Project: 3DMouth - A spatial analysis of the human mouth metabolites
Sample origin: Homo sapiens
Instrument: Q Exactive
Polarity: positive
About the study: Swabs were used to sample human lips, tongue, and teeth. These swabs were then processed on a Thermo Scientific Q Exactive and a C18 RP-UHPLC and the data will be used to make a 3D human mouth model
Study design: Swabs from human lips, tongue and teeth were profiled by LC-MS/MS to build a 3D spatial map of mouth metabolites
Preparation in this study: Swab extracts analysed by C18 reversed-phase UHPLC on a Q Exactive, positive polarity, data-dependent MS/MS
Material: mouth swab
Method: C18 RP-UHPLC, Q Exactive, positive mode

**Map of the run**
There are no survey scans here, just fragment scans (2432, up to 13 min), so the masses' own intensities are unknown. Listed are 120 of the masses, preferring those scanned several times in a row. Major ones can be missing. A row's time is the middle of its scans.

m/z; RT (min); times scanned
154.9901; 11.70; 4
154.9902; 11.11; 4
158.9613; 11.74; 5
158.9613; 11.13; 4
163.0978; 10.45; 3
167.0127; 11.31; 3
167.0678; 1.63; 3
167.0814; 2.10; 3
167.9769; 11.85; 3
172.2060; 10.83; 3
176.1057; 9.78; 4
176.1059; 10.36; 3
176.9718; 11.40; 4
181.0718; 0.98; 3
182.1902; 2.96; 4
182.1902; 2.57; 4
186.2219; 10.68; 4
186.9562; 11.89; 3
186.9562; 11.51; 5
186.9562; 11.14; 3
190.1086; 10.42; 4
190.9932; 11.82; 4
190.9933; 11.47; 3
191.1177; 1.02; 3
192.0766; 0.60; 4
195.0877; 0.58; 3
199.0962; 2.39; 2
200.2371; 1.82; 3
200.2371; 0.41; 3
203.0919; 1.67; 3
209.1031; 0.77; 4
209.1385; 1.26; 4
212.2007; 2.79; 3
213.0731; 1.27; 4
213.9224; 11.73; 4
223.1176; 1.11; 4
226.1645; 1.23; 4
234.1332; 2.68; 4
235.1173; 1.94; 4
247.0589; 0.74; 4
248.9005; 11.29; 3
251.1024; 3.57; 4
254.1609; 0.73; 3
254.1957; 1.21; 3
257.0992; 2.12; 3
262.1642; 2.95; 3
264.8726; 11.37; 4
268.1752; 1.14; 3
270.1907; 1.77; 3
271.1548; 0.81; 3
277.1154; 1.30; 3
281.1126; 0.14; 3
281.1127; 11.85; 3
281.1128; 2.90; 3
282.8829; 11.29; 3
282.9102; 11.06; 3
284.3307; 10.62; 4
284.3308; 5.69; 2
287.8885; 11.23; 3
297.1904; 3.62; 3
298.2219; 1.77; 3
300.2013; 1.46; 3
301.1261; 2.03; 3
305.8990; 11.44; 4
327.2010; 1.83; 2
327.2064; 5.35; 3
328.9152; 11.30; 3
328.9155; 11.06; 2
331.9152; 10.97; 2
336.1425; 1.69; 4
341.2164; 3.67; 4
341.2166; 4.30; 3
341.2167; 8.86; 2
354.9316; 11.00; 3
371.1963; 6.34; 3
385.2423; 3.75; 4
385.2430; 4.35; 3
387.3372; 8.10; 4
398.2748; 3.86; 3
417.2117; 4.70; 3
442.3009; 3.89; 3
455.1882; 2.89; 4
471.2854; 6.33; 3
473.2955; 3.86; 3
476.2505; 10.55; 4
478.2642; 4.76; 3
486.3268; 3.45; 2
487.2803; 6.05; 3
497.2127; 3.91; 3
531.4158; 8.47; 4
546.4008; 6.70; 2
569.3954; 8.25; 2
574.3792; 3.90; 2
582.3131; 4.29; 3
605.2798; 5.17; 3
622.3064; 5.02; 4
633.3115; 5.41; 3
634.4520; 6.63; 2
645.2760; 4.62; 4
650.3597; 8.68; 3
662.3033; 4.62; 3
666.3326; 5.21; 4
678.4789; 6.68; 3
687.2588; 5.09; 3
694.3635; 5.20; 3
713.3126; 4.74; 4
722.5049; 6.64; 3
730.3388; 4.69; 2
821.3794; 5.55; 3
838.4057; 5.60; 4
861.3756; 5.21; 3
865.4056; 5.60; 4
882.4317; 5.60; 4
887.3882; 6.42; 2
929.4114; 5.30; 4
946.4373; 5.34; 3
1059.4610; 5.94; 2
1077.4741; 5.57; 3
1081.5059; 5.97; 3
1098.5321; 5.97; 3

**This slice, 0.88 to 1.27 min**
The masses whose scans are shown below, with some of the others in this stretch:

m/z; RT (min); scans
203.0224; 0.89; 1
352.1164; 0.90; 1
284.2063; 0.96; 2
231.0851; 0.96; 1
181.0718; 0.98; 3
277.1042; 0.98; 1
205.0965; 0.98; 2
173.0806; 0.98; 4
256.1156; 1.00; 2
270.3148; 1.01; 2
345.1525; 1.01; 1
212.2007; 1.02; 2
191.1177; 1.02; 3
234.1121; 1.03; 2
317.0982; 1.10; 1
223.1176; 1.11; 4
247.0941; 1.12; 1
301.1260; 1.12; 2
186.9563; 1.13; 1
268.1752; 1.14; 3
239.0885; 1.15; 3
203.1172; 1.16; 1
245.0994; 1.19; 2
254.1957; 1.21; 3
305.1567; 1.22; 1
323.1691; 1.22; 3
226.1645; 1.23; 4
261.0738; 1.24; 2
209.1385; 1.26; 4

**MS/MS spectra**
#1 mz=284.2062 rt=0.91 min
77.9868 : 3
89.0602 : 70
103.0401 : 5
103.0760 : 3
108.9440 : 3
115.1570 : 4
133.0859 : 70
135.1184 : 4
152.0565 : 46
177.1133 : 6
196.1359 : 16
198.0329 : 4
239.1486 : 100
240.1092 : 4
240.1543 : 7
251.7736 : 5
Ion formula probably C12H30NO6+. Confidence 0.58.
Assigned peaks:
89.0602: C4H9O2+
103.0401: C4H7O3+
152.0565: C4H10NO5+
196.1359: C11H18NO2+
239.1486: C10H23O6+ (loss of C2H7N)

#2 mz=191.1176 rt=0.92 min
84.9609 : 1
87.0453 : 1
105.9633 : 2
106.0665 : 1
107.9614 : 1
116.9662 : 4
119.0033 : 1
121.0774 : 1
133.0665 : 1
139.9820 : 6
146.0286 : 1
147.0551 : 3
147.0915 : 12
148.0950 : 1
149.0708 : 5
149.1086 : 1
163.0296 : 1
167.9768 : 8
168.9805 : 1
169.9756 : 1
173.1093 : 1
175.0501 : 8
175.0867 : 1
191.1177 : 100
Ion formula probably C11H15N2O+. This scan alone may not settle the call.

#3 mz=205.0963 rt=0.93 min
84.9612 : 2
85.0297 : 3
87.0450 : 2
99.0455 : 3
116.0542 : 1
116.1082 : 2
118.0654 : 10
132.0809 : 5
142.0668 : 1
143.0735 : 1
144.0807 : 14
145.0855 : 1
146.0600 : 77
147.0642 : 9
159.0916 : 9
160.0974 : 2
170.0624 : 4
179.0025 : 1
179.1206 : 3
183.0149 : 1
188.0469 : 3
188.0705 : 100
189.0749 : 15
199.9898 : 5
[M+H]+ of C11H12N2O2, probably Tryptophan, NC(Cc1c[nH]c2ccccc12)C(=O)O. Confidence 0.84.
Chance of each structure for C11H12N2O2 [M+H]+:
84% Tryptophan, NC(Cc1c[nH]c2ccccc12)C(=O)O
16% something else
Assigned peaks:
118.0654: C8H8N+ (loss of C3H5NO2)
132.0809: C9H10N+ (loss of C2H3NO2)
144.0807: C10H10N+ (loss of CH3NO2)
146.0600: C9H8NO+ (loss of C2H5NO)
159.0916: C10H11N2+ tryptophan immonium
188.0705: C11H10NO2+ (loss of NH3)

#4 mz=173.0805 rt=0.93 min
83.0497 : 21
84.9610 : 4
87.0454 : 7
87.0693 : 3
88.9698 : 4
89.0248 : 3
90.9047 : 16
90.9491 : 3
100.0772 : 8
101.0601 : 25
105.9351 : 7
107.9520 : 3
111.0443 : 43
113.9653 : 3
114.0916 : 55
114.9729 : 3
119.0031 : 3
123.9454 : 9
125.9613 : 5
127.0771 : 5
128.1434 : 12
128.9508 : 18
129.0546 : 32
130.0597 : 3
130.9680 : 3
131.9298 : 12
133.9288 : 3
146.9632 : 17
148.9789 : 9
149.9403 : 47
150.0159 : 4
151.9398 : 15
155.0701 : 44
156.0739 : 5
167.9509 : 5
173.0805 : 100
Ion formula probably C8H13O4+. Possibly formed in the source.

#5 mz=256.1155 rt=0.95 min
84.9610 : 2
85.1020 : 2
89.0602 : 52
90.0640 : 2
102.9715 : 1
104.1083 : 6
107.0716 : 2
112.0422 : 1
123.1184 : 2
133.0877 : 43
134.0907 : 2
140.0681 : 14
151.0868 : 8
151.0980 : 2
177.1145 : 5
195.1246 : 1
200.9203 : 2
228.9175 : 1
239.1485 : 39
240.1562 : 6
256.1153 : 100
Likely formula C10H19NO5 ([M+Na]+, ion C10H19NNaO5+). This scan alone may not settle the call. Confidence 0.80.
Assigned peaks:
89.0602: C4H9O2+ (loss of C6H10NNaO3)
104.1083: C5H14NO+ (loss of C5H5NaO4)
123.1184: C9H15+ (loss of CH4NNaO5)
140.0681: C5H11NNaO2+ (loss of C5H8O3)
177.1145: C8H17O4+ (loss of C2H2NNaO)
256.1153: C10H19NNaO5+ (precursor)

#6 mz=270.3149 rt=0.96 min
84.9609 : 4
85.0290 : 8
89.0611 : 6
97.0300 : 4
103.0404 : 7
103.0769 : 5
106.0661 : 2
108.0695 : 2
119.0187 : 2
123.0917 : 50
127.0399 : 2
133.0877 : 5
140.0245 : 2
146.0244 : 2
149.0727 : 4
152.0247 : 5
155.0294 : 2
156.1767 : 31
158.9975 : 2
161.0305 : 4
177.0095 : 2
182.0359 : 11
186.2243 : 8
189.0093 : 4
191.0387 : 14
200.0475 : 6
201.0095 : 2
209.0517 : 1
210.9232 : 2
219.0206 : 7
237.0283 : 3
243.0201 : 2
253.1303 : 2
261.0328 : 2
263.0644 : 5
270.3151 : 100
Ion formula probably C18H40N+.

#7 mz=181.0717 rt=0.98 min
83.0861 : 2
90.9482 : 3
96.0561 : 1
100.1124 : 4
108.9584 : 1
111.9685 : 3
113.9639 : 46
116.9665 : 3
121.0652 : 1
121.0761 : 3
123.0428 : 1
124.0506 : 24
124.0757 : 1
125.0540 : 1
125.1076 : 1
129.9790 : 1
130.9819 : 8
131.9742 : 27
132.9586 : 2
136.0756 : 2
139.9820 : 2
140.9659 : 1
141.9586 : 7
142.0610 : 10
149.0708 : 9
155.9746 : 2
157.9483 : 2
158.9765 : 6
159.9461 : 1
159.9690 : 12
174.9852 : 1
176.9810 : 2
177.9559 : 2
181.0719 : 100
Composition C7H9N4O2+; not identified further.

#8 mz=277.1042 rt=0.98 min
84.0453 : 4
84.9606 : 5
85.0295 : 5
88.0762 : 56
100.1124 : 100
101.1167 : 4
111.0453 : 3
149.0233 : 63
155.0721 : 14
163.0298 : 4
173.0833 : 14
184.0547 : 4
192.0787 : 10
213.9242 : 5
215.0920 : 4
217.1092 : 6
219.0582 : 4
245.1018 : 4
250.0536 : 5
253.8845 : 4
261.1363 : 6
Ion formula probably C10H22KO6+. Another ion of the same compound would help confirm this.

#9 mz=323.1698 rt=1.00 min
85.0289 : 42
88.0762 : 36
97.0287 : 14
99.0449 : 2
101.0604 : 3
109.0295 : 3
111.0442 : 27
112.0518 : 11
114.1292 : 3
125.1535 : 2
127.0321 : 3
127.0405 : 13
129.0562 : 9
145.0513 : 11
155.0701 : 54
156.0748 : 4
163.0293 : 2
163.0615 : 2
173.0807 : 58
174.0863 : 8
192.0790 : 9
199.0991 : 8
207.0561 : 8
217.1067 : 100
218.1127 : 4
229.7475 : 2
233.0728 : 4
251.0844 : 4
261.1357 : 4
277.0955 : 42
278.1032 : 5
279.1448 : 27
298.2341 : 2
Ion formula probably C14H27O8+. Confidence 0.89.
Assigned peaks:
85.0289: C4H5O2+
97.0287: C5H5O2+
111.0442: C6H7O2+
127.0405: C6H7O3+
129.0562: C6H9O3+ (loss of C8H18O5)
145.0513: C6H9O4+ (loss of C8H18O4)
173.0807: C8H13O4+ (loss of C6H14O4)
217.1067: C10H17O5+ (loss of C4H10O3)
261.1357: C12H21O6+ (loss of C2H6O2)
279.1448: C12H23O7+ (loss of C2H4O)

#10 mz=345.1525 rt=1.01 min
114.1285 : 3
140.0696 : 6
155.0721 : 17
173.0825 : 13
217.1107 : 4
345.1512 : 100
Ion formula probably C14H26NaO8+. Another ion of the same compound would help confirm this. Confidence 0.87.
Assigned peaks:
173.0825: C8H13O4+ (loss of C6H13NaO4)
345.1512: C14H26NaO8+ (precursor)

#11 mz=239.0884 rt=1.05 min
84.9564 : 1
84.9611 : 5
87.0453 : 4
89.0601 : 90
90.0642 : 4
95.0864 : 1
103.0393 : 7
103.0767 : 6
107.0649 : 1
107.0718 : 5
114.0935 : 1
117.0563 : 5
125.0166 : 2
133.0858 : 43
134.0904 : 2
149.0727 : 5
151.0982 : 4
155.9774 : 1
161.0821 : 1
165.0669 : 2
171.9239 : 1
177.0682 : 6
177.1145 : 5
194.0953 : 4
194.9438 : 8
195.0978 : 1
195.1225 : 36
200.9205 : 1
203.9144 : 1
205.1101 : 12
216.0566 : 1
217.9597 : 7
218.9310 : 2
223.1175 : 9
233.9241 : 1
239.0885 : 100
Tentatively Lactone G (AA-DEG), O=C1CCCCC(=O)OCCOCCO1 (C10H16O5, [M+Na]+). Another ion of the same compound would help confirm this. Confidence 0.58.
Assigned peaks:
87.0453: C4H7O2+ (loss of C6H9NaO3)
89.0601: C4H9O2+ (loss of C6H7NaO3)
103.0393: C4H7O3+ (loss of C6H9NaO2)
103.0767: C5H11O2+ (loss of C5H5NaO3)
107.0718: C4H11O3+ (loss of C6H5NaO2)
117.0563: C5H9O3+ (loss of C5H7NaO2)
151.0982: C6H15O4+ (loss of C4HNaO)
239.0885: C10H16NaO5+ (precursor)

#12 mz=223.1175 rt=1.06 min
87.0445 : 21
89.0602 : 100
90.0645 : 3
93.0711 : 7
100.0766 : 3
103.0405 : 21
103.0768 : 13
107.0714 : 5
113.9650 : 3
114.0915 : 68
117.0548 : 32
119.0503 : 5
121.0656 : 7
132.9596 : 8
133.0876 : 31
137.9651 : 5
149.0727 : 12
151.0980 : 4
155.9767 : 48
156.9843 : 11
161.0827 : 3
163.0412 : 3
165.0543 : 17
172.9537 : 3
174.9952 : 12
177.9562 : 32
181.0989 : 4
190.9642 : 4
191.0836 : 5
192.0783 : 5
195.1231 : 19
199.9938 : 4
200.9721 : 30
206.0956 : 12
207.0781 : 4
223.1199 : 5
[M+H]+ of C9H18O6; a weak lead is 2-[2-[2-(2-hydroxyethoxy)ethoxy]ethoxy]ethyl formate, O=COCCOCCOCCOCCO or something close to it. Much of the strong signal is not assigned to this ion.

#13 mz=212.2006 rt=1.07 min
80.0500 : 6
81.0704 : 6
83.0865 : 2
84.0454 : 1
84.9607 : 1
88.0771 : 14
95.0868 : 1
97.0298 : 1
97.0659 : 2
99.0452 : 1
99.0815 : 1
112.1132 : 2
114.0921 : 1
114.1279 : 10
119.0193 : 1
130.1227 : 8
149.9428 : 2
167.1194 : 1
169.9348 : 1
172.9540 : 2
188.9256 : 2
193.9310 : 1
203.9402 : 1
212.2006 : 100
Likely formula C13H25NO ([M+H]+, ion C13H26NO+). Confidence 0.82.
Assigned peaks:
80.0500: C5H6N+
81.0704: C6H9+ (loss of C7H17NO)
83.0865: C6H11+ (loss of C7H15NO)
84.0454: C4H6NO+ (loss of C9H20)
88.0771: C4H10NO+ (loss of C9H16)
95.0868: C7H11+ (loss of C6H15NO)
97.0659: C6H9O+ (loss of C7H17N)
99.0815: C6H11O+ (loss of C7H15N)
112.1132: C7H14N+ (loss of C6H12O)
114.0921: C6H12NO+ (loss of C7H14)
114.1279: C7H16N+ (loss of C6H10O)
130.1227: C7H16NO+ (loss of C6H10)
212.2006: C13H26NO+ (precursor)

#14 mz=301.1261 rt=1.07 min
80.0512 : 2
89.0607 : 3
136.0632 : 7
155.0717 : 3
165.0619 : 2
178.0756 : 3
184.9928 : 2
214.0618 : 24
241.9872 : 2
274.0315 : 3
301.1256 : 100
Likely formula C13H18N4O3 ([M+Na]+, ion C13H18N4NaO3+). Another ion of the same compound would help confirm this. Confidence 0.79.
Assigned peaks:
80.0512: C5H6N+
301.1256: C13H18N4NaO3+ (precursor)

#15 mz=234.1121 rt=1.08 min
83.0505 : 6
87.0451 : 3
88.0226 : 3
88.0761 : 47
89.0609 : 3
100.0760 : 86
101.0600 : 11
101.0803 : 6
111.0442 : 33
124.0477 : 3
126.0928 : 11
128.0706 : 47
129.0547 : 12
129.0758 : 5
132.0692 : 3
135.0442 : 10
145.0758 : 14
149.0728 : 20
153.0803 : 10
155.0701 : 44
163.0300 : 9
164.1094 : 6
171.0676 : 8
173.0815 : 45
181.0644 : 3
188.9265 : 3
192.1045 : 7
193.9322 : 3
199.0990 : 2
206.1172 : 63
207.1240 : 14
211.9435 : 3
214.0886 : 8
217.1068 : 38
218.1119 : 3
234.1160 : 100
Ion formula probably C13H16NO3+. Confidence 0.80.
Assigned peaks:
83.0505: C5H7O+ (loss of C8H9NO2)
88.0761: C4H10NO+ (loss of C9H6O2)
100.0760: C5H10NO+ (loss of C8H6O2)
101.0600: C5H9O2+ (loss of C8H7NO)
111.0442: C6H7O2+ (loss of C7H9NO)
126.0928: C7H12NO+ (loss of C6H4O2)
128.0706: C6H10NO2+ (loss of C7H6O)
129.0547: C6H9O3+ (loss of C7H7N)
135.0442: C8H7O2+ (loss of C5H9NO)
164.1094: C10H14NO+ (loss of C3H2O2)
192.1045: C11H14NO2+ (loss of C2H2O)
206.1172: C12H16NO2+ (loss of CO)

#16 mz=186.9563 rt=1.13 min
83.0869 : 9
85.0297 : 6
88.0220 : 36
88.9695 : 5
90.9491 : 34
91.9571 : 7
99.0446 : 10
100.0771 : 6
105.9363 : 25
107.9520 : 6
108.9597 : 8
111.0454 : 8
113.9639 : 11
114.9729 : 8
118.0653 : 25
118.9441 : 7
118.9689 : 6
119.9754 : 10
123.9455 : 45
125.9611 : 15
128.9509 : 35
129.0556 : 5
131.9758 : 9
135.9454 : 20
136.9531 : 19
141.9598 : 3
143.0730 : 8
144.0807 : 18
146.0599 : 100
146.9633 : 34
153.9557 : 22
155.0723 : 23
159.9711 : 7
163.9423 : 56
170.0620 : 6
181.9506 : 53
Reads as inorganic or metal-containing ion. Confidence 0.80.

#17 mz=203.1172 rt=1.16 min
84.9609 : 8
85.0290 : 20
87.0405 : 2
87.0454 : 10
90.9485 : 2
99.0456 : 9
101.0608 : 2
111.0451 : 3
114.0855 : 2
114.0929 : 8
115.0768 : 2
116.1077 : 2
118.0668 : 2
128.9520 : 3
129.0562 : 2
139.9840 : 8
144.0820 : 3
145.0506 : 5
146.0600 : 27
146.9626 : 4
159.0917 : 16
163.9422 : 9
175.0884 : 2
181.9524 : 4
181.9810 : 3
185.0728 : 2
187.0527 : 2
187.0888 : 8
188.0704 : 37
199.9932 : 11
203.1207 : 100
Ion formula probably C12H15N2O+. This scan alone may not settle the call.

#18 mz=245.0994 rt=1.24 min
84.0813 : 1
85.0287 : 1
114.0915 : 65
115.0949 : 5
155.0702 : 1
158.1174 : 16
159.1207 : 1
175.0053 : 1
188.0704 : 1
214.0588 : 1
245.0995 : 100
Elutes with scan 12, and together they fit one molecule, C9H18O6, as [M+H]+ there and [M+Na]+ here. Going by this scan only: Ion formula probably C10H14N4NaO2+. This scan alone may not settle the call. Confidence 0.53.
Assigned peaks:
114.0915: C6H12NO+ (loss of C4H2N3NaO)
245.0995: C10H14N4NaO2+ (precursor)

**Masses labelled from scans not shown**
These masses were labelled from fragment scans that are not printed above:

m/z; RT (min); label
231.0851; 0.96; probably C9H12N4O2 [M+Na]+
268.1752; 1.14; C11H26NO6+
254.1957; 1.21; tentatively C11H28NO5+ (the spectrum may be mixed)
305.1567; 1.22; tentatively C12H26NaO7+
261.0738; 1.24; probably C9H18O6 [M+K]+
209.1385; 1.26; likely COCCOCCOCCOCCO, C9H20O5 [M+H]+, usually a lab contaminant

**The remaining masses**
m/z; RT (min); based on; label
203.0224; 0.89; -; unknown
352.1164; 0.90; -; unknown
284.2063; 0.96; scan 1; tentatively C12H30NO6+
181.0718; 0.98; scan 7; probably C7H9N4O2+
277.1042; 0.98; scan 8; tentatively C10H22KO6+
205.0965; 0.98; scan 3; likely Tryptophan, C11H12N2O2 [M+H]+
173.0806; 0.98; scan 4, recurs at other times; tentatively C8H13O4+ (perhaps background, or a peak's tail)
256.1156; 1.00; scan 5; probably C10H19NO5 [M+Na]+
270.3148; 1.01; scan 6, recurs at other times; tentatively C18H40N+ (perhaps background, or a peak's tail)
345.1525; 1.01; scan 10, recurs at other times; tentatively C14H26NaO8+ (perhaps background, or a peak's tail)
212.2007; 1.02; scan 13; probably C13H25NO [M+H]+
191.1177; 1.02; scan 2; tentatively C11H15N2O+
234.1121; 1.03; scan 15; tentatively C13H16NO3+
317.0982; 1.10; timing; probably [M+K]+ of the molecule that gives 301.1260 (C13H18N4O3)
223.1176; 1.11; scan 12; tentatively 2-[2-[2-(2-hydroxyethoxy)ethoxy]ethoxy]ethyl formate or an isomer, C9H18O6 [M+H]+ (the spectrum may be mixed), usually a lab contaminant
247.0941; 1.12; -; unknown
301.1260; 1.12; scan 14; probably C13H18N4O3 [M+Na]+
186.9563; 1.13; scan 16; probably an inorganic or metal-containing ion
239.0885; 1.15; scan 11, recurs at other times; tentatively Lactone G (AA-DEG), C10H16O5 [M+Na]+, usually a lab contaminant (perhaps background, or a peak's tail)
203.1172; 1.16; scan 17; tentatively C12H15N2O+
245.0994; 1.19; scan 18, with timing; tentatively C10H14N4NaO2+, though it may just be [M+Na]+ of the molecule that gives 223.1176 (C9H18O6), usually a lab contaminant
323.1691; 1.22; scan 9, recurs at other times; tentatively C14H27O8+ (perhaps background, or a peak's tail)
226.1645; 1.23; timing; probably [M+NH4]+ of the molecule that gives 209.1385 (likely COCCOCCOCCOCCO), usually a lab contaminant

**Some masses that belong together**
- At 1.12 min, 2 masses probably come from one molecule, C13H18N4O3: 301.1260 [M+Na]+ and 317.0982 [M+K]+.
- At 1.26 min, 2 masses probably come from one molecule, likely COCCOCCOCCOCCO (C9H20O5), usually a lab contaminant: 209.1385 [M+H]+ and 226.1645 [M+NH4]+.